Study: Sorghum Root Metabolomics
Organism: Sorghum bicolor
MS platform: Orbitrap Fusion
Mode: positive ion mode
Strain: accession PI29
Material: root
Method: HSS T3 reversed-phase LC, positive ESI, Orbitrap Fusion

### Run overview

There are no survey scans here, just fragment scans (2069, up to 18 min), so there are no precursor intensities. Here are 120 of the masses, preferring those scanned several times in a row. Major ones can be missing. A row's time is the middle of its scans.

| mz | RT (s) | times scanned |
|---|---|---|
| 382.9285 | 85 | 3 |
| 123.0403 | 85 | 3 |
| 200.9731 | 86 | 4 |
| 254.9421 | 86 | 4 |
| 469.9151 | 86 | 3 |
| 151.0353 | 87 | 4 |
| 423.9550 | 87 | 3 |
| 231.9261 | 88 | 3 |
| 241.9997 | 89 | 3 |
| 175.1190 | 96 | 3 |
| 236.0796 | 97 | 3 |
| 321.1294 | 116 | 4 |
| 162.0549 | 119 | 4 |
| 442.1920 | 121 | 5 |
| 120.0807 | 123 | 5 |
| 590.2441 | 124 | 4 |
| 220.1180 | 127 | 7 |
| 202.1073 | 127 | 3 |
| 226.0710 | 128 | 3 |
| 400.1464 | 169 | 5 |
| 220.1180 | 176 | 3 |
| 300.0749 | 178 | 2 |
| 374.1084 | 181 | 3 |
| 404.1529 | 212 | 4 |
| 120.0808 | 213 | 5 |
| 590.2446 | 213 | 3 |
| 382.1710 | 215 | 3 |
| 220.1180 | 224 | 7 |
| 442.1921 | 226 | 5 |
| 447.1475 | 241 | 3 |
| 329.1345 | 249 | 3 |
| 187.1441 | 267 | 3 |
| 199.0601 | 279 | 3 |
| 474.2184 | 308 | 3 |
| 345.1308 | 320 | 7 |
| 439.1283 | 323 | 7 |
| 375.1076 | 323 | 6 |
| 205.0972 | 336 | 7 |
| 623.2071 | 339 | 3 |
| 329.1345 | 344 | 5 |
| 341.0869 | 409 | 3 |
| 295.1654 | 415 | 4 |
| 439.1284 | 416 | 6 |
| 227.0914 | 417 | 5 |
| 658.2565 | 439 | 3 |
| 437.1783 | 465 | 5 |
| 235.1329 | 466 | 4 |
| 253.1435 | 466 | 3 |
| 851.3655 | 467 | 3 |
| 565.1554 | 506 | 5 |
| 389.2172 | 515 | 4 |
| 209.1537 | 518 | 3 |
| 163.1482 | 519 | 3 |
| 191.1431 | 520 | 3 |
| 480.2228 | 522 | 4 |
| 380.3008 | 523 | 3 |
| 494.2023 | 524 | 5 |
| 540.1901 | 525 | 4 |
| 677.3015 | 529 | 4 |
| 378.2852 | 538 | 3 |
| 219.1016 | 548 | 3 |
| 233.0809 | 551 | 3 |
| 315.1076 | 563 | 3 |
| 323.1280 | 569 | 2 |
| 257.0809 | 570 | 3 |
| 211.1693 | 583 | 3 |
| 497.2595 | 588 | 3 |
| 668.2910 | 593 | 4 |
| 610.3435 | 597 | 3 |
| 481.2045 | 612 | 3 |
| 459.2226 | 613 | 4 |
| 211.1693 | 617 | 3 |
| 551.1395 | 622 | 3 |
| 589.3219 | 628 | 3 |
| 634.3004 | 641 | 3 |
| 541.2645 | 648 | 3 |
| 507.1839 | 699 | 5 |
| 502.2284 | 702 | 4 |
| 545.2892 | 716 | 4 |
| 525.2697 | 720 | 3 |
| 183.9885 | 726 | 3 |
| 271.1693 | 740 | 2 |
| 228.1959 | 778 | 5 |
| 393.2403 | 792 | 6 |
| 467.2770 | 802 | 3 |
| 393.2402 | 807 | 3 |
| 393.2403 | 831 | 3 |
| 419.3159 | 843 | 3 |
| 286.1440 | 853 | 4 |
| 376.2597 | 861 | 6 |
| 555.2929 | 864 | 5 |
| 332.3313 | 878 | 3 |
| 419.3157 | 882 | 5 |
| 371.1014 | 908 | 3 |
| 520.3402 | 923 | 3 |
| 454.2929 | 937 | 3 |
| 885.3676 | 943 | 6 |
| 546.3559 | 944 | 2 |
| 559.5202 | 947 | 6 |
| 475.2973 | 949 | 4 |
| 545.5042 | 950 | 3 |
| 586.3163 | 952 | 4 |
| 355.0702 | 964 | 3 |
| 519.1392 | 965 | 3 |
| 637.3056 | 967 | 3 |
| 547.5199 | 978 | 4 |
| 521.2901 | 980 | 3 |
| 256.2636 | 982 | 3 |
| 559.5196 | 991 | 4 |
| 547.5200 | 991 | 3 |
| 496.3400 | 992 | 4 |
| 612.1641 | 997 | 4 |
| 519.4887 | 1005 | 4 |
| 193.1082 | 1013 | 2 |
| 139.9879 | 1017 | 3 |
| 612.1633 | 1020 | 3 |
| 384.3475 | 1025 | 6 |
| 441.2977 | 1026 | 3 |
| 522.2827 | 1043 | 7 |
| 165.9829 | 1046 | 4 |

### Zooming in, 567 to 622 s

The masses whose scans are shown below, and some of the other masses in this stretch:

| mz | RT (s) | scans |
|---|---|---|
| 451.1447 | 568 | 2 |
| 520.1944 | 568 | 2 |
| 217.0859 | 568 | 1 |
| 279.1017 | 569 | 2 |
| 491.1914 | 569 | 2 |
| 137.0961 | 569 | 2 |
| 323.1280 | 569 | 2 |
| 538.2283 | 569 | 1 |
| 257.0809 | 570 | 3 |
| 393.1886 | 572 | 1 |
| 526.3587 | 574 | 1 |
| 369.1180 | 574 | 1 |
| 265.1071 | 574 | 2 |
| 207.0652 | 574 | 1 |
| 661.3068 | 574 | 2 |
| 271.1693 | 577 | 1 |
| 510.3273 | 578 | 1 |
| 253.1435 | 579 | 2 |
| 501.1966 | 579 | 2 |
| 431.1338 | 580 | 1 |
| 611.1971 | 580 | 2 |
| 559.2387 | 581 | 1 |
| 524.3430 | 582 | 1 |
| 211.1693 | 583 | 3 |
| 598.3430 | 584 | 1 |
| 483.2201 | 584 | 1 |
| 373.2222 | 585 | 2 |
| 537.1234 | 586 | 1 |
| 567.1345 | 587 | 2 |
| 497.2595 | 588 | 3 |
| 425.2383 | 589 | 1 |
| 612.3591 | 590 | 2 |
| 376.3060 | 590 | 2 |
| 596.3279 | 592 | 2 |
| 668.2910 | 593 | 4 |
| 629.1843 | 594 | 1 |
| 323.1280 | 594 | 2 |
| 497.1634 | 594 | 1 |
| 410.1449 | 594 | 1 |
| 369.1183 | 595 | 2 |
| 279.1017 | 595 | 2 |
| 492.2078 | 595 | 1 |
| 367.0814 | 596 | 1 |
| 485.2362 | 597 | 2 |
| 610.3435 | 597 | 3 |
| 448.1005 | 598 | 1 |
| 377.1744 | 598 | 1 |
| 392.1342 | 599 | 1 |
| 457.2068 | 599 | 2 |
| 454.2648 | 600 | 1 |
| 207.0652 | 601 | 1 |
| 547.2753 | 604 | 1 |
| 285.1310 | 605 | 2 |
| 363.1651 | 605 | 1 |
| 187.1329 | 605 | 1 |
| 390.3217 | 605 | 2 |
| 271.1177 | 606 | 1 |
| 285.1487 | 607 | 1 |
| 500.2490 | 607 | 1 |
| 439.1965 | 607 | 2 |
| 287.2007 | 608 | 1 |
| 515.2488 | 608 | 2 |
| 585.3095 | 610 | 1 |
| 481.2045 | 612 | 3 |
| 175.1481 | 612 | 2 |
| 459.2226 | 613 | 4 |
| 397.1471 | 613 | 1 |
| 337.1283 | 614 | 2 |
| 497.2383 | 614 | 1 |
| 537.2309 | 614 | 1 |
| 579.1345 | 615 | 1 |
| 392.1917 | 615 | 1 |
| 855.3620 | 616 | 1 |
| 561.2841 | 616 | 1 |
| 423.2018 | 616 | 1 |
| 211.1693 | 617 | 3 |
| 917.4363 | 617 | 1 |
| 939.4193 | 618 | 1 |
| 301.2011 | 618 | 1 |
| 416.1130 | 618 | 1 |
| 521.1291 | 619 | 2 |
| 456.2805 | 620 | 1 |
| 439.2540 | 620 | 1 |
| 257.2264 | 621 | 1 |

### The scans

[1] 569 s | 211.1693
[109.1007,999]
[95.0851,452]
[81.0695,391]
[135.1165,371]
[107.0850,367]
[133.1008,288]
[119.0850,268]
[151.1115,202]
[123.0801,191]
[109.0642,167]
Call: Composition C13H23O2+; not identified further.
Peak assignments: 81.0695 C6H9+; 95.0851 C7H11+; 107.0850 C8H11+; 109.0642 C7H9O+; 109.1007 C8H13+; 123.0801 C8H11O+ (loss of C5H12O); 133.1008 C10H13+; 135.1165 C10H15+ (loss of C3H8O2); 151.1115 C10H15O+ (loss of C3H8O)

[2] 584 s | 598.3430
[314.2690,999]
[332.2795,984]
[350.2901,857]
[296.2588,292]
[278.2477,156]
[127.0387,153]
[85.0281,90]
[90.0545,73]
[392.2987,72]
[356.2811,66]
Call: Ion C27H52NO13+, likely [M+H]+ of C27H51NO13; structure open.
Peak assignments: 85.0281 C4H5O2+; 90.0545 C3H8NO2+; 127.0387 C6H7O3+; 278.2477 C18H32NO+; 314.2690 C18H36NO3+; 332.2795 C18H38NO4+; 350.2901 C18H40NO5+; 392.2987 C20H42NO6+

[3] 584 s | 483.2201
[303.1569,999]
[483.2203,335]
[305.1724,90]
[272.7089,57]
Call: Composition C22H36NaO10+; not identified further. This scan alone may not settle the call.

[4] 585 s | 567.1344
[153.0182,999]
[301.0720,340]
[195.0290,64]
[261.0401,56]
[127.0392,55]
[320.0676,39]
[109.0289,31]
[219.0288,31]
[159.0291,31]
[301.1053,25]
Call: Best ion formula, uncertain: C25H27O15+. Another ion of the same compound would help confirm this.
Peak assignments: 127.0392 C6H7O3+; 153.0182 C7H5O4+; 195.0290 C9H7O5+

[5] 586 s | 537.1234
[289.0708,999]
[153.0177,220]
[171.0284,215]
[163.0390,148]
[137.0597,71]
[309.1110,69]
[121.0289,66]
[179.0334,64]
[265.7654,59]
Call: Tentatively O=C(O)CC(=O)OCC1OC(Oc2cc(O)c3c(c2)OC(c2ccc(O)c(O)c2)CC3=O)C(O)C(O)C1O or a related isomer (C24H24O14, [M+H]+). Class: Flavonoids.
Candidates for C24H24O14 [M+H]+, with the chance of each: O=C(O)CC(=O)OCC1OC(Oc2cc(O)c3c(c2)OC(c2ccc(O)c(O)c2)CC3=O)C(O)C(O)C1O 0.45; O=C(O)CC(=O)OCC1OC(Oc2ccc3c(c2O)OC(c2ccc(O)c(O)c2)CC3=O)C(O)C(O)C1O (in silico) 0.05; O=C(O)CC(=O)OCC1OC(Oc2ccc(C3CC(=O)c4c(O)cc(O)cc4O3)cc2O)C(O)C(O)C1O (in silico) 0.03; none of these 0.47
Peak assignments: 121.0289 C7H5O2+; 137.0597 C8H9O2+; 153.0177 C7H5O4+; 163.0390 C9H7O3+; 171.0284 C7H7O5+; 179.0334 C9H7O4+; 289.0708 C15H13O6+; 309.1110 C19H17O4+

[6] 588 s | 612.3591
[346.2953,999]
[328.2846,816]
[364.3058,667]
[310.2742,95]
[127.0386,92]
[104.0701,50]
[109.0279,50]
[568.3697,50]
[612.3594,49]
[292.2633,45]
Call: Ion C28H54NO13+, likely [M+H]+ of C28H53NO13; structure open.

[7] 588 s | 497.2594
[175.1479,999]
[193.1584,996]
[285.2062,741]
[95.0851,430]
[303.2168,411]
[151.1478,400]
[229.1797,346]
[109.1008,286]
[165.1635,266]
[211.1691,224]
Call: Ion C22H41O12+, likely [M+H]+ of C22H40O12; structure open. Class: Fatty Acyls.
Peak assignments: 95.0851 C7H11+; 109.1008 C8H13+; 151.1478 C11H19+; 165.1635 C12H21+; 175.1479 C13H19+; 193.1584 C13H21O+; 211.1691 C13H23O2+; 229.1797 C13H25O3+; 285.2062 C16H29O4+

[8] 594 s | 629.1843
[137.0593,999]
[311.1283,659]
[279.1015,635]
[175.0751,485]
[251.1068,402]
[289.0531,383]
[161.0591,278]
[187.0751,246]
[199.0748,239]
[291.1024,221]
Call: Ion C29H34NaO14+, likely [M+Na]+ of C29H34O14; structure open. Class: 2-arylbenzofuran flavonoids.
Candidates for C29H34O14 [M+Na]+, with the chance of each: COc1cc(C2Oc3c(OC)cc(C=CCOC4OC(COC(=O)CC(=O)O)C(O)C(O)C4O)cc3C2CO)ccc1O (in silico) 0.14; none of these 0.86
Peak assignments: 137.0593 C8H9O2+; 161.0591 C10H9O2+; 175.0751 C11H11O2+; 187.0751 C12H11O2+; 199.0748 C13H11O2+; 251.1068 C17H15O2+; 279.1015 C18H15O3+; 289.0531 C9H14NaO9+

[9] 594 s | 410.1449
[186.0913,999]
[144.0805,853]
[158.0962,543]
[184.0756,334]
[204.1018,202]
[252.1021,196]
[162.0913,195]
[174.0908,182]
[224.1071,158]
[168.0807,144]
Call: Small ions: 168.0807 C12H10N+, 158.0962 C11H12N+, 144.0805 C10H10N+. Formula: undetermined. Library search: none.

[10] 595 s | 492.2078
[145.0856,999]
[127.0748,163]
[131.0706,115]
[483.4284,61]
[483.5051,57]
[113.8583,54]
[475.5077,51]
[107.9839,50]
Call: Ion C21H34NO12+, likely [M+NH4]+ of C21H30O12; structure open.
Peak assignments: 127.0748 C7H11O2+; 131.0706 C6H11O3+; 145.0856 C7H13O3+

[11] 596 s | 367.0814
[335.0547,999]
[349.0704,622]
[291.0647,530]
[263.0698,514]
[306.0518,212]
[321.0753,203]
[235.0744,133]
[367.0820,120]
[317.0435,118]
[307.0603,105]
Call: Ion C20H15O7+, likely [M+H]+ of C20H14O7; structure open.
Peak assignments: 235.0744 C16H11O2+; 263.0698 C17H11O3+; 291.0647 C18H11O4+ (loss of C2H4O3); 306.0518 C18H10O5+•; 321.0753 C19H13O5+ (loss of CH2O2); 335.0547 C19H11O6+ (loss of CH4O); 349.0704 C20H13O6+ (loss of H2O); 367.0820 C20H15O7+ (precursor)

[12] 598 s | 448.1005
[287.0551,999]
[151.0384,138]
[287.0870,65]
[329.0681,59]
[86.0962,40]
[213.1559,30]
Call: Ion C19H23KNO9+, likely [M+K]+ of C19H23NO9; structure open. Another ion of the same compound would help confirm this.
Peak assignments: 151.0384 C8H7O3+; 287.0551 C15H11O6+

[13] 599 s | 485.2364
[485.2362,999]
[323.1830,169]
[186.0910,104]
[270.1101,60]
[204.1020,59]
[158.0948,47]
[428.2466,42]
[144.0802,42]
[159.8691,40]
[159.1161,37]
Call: Composition C22H38NaO10+; not identified further. This scan alone may not settle the call.

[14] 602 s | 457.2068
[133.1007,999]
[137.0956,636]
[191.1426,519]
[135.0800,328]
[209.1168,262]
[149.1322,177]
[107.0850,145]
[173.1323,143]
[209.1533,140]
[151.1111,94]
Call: Composition C22H33O10+; not identified further.
Peak assignments: 107.0850 C8H11+; 133.1007 C10H13+; 135.0800 C9H11O+; 137.0956 C9H13O+; 149.1322 C11H17+; 151.1111 C10H15O+; 173.1323 C13H17+; 191.1426 C13H19O+; 209.1168 C12H17O3+; 209.1533 C13H21O2+

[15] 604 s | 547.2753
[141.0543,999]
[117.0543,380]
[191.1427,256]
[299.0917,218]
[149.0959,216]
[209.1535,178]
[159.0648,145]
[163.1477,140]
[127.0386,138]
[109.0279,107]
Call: Ion C26H43O12+, likely [M+H]+ of C26H42O12; structure open. Class: Saccharolipids.
Peak assignments: 109.0279 C6H5O2+; 117.0543 C5H9O3+; 127.0386 C6H7O3+; 141.0543 C7H9O3+; 149.0959 C10H13O+; 159.0648 C7H11O4+; 163.1477 C12H19+; 191.1427 C13H19O+; 209.1535 C13H21O2+

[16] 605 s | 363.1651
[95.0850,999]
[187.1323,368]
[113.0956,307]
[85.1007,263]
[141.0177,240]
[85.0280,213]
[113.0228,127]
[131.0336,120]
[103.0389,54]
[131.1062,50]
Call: Composition C16H27O9+; not identified further.
Peak assignments: 85.0280 C4H5O2+; 85.1007 C6H13+; 95.0850 C7H11+; 103.0389 C4H7O3+; 113.0228 C5H5O3+; 113.0956 C7H13O+; 131.0336 C5H7O4+; 131.1062 C7H15O2+; 141.0177 C6H5O4+; 187.1323 C10H19O3+

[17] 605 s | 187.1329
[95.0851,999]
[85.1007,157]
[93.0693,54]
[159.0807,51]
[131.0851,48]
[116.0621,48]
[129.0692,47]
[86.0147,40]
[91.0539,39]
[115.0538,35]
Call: Composition C10H19O3+; not identified further.
Peak assignments: 85.1007 C6H13+; 93.0693 C7H9+; 95.0851 C7H11+ (loss of C3H8O3)

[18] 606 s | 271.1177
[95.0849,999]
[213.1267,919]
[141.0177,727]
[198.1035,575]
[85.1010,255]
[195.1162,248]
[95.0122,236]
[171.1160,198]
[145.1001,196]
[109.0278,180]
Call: Neutral losses: C6H8O6 to 95.0849. Small ions: 141.0177 C6H5O4+, 109.0278 C6H5O2+, 95.0849 C7H11+, 95.0122 C5H3O2+, 85.1010 C6H13+. Formula: undetermined. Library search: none.

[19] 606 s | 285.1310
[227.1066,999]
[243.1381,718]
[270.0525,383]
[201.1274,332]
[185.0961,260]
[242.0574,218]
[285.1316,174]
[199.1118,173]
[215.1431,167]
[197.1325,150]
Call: Probably not a sample metabolite as such: calcium adduct ion, CaC12H25N2OS+.

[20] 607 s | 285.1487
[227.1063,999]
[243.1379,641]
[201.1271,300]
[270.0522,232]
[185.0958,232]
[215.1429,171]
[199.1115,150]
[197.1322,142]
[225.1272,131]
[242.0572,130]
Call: Composition C18H21O3+; not identified further.
Peak assignments: 185.0958 C13H13O+; 197.1322 C15H17+ (loss of C3H4O3); 199.1115 C14H15O+ (loss of C4H6O2); 201.1271 C14H17O+ (loss of C4H4O2); 215.1429 C15H19O+ (loss of C3H2O2); 225.1272 C16H17O+ (loss of C2H4O2); 227.1063 C15H15O2+ (loss of C3H6O); 243.1379 C16H19O2+ (loss of C2H2O)

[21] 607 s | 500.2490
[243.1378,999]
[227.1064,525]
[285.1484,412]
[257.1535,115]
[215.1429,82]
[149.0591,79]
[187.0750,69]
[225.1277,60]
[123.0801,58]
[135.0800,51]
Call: Ion C24H38NO10+, likely [M+NH4]+ of C24H34O10; structure open.
Peak assignments: 123.0801 C8H11O+; 135.0800 C9H11O+; 149.0591 C9H9O2+; 187.0750 C12H11O2+; 215.1429 C15H19O+; 225.1277 C16H17O+; 227.1064 C15H15O2+; 243.1378 C16H19O2+; 257.1535 C17H21O2+

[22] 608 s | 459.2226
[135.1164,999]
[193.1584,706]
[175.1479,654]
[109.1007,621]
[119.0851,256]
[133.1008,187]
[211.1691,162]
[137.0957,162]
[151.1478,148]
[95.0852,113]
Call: Tentatively CC1=CC(=O)CC(C)(C)C1CCC(C)OC1OC(COC(=O)CC(=O)O)C(O)C(O)C1O or a related isomer (C22H34O10, [M+H]+). Class: Fatty Acyls.
Peak assignments: 95.0852 C7H11+; 109.1007 C8H13+; 119.0851 C9H11+; 133.1008 C10H13+; 135.1164 C10H15+; 137.0957 C9H13O+; 151.1478 C11H19+; 175.1479 C13H19+; 193.1584 C13H21O+; 211.1691 C13H23O2+

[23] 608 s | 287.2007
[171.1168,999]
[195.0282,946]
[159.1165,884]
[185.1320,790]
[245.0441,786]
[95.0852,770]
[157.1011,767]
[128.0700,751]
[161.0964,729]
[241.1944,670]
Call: Composition C19H27O2+; not identified further.
Peak assignments: 95.0852 C7H11+; 157.1011 C12H13+; 159.1165 C12H15+; 161.0964 C11H13O+; 171.1168 C13H15+; 185.1320 C14H17+; 241.1944 C18H25+ (loss of CH2O2)

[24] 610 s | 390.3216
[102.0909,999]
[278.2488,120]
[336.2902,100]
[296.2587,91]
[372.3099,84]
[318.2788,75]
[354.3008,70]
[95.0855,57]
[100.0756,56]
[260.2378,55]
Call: Ion C21H44NO5+, likely [M+H]+ of C21H43NO5; structure open.
Peak assignments: 95.0855 C7H11+; 100.0756 C5H10NO+; 102.0909 C5H12NO+; 318.2788 C21H36NO+; 372.3099 C21H42NO4+ (loss of H2O)

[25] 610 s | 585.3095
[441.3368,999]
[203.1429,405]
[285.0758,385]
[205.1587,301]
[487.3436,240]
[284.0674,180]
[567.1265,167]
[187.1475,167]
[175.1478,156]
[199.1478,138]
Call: Best ion formula, uncertain: C30H49O9S+.
Peak assignments: 175.1478 C13H19+; 187.1475 C14H19+; 199.1478 C15H19+; 203.1429 C14H19O+; 205.1587 C14H21O+; 284.0674 C16H12O5+•; 285.0758 C16H13O5+

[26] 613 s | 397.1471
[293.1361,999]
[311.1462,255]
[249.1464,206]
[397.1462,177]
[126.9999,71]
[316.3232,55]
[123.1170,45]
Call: Composition C17H26NaO9+; not identified further. May be an in-source fragment.

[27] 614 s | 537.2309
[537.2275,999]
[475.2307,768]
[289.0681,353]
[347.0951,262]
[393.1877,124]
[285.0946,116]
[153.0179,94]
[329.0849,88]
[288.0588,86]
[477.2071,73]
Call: Ion C25H38NaO11+, likely [M+Na]+ of C25H38O11; structure open.

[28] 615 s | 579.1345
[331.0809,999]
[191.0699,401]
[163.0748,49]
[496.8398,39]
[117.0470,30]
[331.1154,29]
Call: Best ion formula, uncertain: C26H27O15+.
Candidates, with the chance of each: COc1cc(-c2[o+]c3cc(O)cc(O)c3cc2OC2OC(COC(=O)CC(=O)O)C(O)C(O)C2O)cc(OC)c1O as [M]+ 0.07; tricin 7-(6-malonylglucoside), COc1cc(-c2cc(=O)c3c(O)cc(OC4OC(COC(=O)CC(=O)O)C(O)C(O)C4O)cc3o2)cc(OC)c1O as [M+H]+ 0.04; none of these 0.89
Peak assignments: 163.0748 C10H11O2+; 191.0699 C11H11O3+; 331.0809 C17H15O7+

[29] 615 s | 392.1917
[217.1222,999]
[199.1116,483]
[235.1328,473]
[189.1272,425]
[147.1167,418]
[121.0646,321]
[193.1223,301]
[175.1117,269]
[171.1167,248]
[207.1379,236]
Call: Likely CC(CC=CCC(C)C(CC(=O)O)OC(=O)CC(=O)O)C(O)CC(=O)O or a close isomer (C17H26O9, [M+NH4]+).
Peak assignments: 121.0646 C8H9O+; 147.1167 C11H15+; 171.1167 C13H15+; 175.1117 C12H15O+; 189.1272 C13H17O+; 193.1223 C12H17O2+; 199.1116 C14H15O+; 207.1379 C13H19O2+; 217.1222 C14H17O2+; 235.1328 C14H19O3+

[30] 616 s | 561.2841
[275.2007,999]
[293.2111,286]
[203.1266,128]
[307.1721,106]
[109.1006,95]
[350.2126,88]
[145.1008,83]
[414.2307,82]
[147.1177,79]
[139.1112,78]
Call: Small ions: 145.1008 C11H13+, 139.1112 C9H15O+, 109.1006 C8H13+. Formula: undetermined. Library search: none.

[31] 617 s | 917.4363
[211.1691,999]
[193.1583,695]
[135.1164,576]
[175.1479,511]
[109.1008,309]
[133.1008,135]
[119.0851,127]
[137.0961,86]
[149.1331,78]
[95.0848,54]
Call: Comes out with scan 22, and the two masses fit one molecule, C22H34O10, as [M+H]+ there and [2M+H]+ here. From this scan alone: Small ions: 137.0961 C9H13O+, 135.1164 C10H15+, 133.1008 C10H13+, 119.0851 C9H11+, 109.1008 C8H13+, 95.0848 C7H11+. Formula: undetermined. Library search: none.

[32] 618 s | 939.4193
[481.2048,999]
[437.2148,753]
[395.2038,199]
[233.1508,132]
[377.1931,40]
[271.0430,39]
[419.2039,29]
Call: Comes out with scan 22, and the two masses fit one molecule, C22H34O10, as [M+H]+ there and [2M+Na]+ here. So this ion is probably C44H68NaO20+.
Peak assignments: 233.1508 C13H22NaO2+; 377.1931 C19H30NaO6+; 395.2038 C19H32NaO7+; 437.2148 C23H33O8+; 481.2048 C24H33O10+

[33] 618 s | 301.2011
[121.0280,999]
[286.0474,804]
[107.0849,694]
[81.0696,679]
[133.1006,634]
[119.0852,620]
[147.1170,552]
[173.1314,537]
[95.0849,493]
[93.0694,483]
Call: Best ion formula, uncertain: C16H29O5+.
Peak assignments: 81.0696 C6H9+; 93.0694 C7H9+; 95.0849 C7H11+; 107.0849 C8H11+; 119.0852 C9H11+; 121.0280 C7H5O2+; 133.1006 C10H13+; 147.1170 C11H15+; 173.1314 C13H17+

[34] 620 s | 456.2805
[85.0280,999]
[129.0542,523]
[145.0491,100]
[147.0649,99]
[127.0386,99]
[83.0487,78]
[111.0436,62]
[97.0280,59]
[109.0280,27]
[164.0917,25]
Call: Tentatively CCCCCCCCOC1OC(COC2OC(C)C(O)C(O)C2O)C(O)C(O)C1O or a related isomer (C20H38O10, [M+NH4]+).
Candidates for C20H38O10 [M+NH4]+, with the chance of each: CCCCCCCCOC1OC(COC2OC(C)C(O)C(O)C2O)C(O)C(O)C1O 0.17; CCCCCCCCOC1OC(CO)C(O)C(O)C1OC1OC(C)C(O)C(O)C1O 0.05; CCCCCCCCOC1OC(CO)C(OC2OC(C)C(O)C(O)C2O)C(O)C1O 0.05; CCCCCCCCOC1OC(CO)C(O)C(OC2OC(C)C(O)C(O)C2O)C1O 0.04; none of these 0.69
Peak assignments: 83.0487 C5H7O+; 85.0280 C4H5O2+; 97.0280 C5H5O2+; 111.0436 C6H7O2+; 127.0386 C6H7O3+; 129.0542 C6H9O3+; 145.0491 C6H9O4+; 147.0649 C6H11O4+

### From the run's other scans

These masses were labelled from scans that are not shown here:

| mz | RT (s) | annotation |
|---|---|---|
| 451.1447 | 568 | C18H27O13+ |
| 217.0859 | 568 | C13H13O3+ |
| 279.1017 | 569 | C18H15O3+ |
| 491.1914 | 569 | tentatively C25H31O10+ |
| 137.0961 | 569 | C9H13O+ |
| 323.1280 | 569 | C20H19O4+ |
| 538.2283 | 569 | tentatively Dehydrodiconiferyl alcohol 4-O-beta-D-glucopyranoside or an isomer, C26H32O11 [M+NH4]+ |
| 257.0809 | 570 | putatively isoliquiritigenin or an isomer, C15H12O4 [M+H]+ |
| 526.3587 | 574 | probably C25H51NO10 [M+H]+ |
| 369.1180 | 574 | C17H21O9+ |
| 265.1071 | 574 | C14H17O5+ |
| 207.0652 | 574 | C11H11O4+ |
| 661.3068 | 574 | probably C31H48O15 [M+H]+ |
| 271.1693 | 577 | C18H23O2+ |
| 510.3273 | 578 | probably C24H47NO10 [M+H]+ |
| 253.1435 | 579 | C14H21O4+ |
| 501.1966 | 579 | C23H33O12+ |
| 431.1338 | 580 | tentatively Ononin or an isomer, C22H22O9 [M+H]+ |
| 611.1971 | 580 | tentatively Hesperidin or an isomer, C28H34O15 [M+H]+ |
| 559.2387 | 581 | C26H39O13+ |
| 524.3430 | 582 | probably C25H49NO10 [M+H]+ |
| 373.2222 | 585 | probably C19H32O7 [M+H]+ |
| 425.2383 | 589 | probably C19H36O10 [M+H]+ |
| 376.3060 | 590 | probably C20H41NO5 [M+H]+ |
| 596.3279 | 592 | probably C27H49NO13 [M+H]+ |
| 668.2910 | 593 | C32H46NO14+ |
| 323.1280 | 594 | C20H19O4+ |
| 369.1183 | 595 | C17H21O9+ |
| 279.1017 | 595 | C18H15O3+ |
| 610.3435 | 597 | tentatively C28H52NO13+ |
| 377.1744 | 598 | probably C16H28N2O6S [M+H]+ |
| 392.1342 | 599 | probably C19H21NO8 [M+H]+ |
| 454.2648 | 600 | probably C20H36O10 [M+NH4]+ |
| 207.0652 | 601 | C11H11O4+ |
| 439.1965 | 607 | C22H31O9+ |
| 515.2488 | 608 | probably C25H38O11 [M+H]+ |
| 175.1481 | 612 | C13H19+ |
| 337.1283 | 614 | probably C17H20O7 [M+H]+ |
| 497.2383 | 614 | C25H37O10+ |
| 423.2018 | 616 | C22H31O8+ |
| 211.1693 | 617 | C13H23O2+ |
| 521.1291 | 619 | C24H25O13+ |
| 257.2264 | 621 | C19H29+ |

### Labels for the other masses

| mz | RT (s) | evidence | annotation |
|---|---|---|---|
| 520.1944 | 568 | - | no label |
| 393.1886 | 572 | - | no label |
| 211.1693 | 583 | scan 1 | C13H23O2+ |
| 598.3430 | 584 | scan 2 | probably C27H51NO13 [M+H]+ |
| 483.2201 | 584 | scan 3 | probably C22H36NaO10+ |
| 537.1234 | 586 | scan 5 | tentatively O=C(O)CC(=O)OCC1OC(Oc2cc(O)c3c(c2)OC(c2ccc(O)c(O)c2)CC3=O)C(O)C(O)C1O or an isomer, C24H24O14 [M+H]+ |
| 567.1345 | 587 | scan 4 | tentatively C25H27O15+ |
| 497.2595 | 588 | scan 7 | probably C22H40O12 [M+H]+ |
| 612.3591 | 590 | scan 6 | probably C28H53NO13 [M+H]+ |
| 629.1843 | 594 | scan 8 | probably C29H34O14 [M+Na]+ |
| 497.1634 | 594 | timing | probably [M+Na]+ of the molecule that gives 492.2078 (C21H30O12) |
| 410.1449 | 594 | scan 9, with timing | probably [M+H]+ of the molecule that gives 448.1005 (C19H23NO9) |
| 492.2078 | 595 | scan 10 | probably C21H30O12 [M+NH4]+ |
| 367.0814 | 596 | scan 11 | probably C20H14O7 [M+H]+ |
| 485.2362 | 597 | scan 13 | probably C22H38NaO10+ |
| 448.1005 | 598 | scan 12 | probably C19H23NO9 [M+K]+ |
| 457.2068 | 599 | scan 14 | C22H33O10+ |
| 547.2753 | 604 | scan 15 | probably C26H42O12 [M+H]+ |
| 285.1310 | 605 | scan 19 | probably a calcium adduct ion |
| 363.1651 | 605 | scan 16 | C16H27O9+ |
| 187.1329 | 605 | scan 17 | C10H19O3+ |
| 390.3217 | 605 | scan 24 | probably C21H43NO5 [M+H]+ |
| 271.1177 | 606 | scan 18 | no label |
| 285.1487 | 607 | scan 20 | C18H21O3+ |
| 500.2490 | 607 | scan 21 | probably C24H34O10 [M+NH4]+ |
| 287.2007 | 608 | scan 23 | C19H27O2+ |
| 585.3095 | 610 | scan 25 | tentatively C30H49O9S+ |
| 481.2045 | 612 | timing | probably [M+Na]+ of the molecule that gives 459.2226 (C22H34O10) |
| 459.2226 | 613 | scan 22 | tentatively CC1=CC(=O)CC(C)(C)C1CCC(C)OC1OC(COC(=O)CC(=O)O)C(O)C(O)C1O or an isomer, C22H34O10 [M+H]+ |
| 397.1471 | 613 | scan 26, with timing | probably [M+Na]+ of the molecule that gives 392.1917 (C17H26O9) |
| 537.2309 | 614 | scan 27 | probably C25H38O11 [M+Na]+ |
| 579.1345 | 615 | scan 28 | tentatively C26H27O15+ |
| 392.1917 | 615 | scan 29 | likely CC(CC=CCC(C)C(CC(=O)O)OC(=O)CC(=O)O)C(O)CC(=O)O or an isomer, C17H26O9 [M+NH4]+ |
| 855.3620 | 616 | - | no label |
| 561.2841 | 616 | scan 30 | no label |
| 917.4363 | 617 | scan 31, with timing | probably [2M+H]+ of the molecule that gives 459.2226 (C22H34O10) |
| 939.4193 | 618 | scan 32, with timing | probably [2M+Na]+ of the molecule that gives 459.2226 (C22H34O10) |
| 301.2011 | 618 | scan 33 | tentatively C16H29O5+ |
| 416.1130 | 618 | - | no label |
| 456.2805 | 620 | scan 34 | tentatively CCCCCCCCOC1OC(COC2OC(C)C(O)C(O)C2O)C(O)C(O)C1O or an isomer, C20H38O10 [M+NH4]+ |
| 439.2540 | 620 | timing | probably [M+H]+ of the molecule that gives 456.2805 (C20H38O10) |

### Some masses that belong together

- At 595 s, 2 masses probably come from one molecule, C21H30O12: 492.2078 [M+NH4]+ and 497.1634 [M+Na]+.
- At 598 s, 2 masses probably come from one molecule, C19H23NO9: 448.1005 [M+K]+ and 410.1449 [M+H]+.
- At 613 s, 4 masses probably come from one molecule, tentatively CC1=CC(=O)CC(C)(C)C1CCC(C)OC1OC(COC(=O)CC(=O)O)C(O)C(O)C1O or an isomer (C22H34O10): 459.2226 [M+H]+, 481.2045 [M+Na]+, 917.4363 [2M+H]+ and 939.4193 [2M+Na]+.
- At 615 s, 2 masses probably come from one molecule, likely CC(CC=CCC(C)C(CC(=O)O)OC(=O)CC(=O)O)C(O)CC(=O)O or an isomer (C17H26O9): 392.1917 [M+NH4]+ and 397.1471 [M+Na]+.
- At 620 s, 2 masses probably come from one molecule, tentatively CCCCCCCCOC1OC(COC2OC(C)C(O)C(O)C2O)C(O)C(O)C1O or an isomer (C20H38O10): 456.2805 [M+NH4]+ and 439.2540 [M+H]+.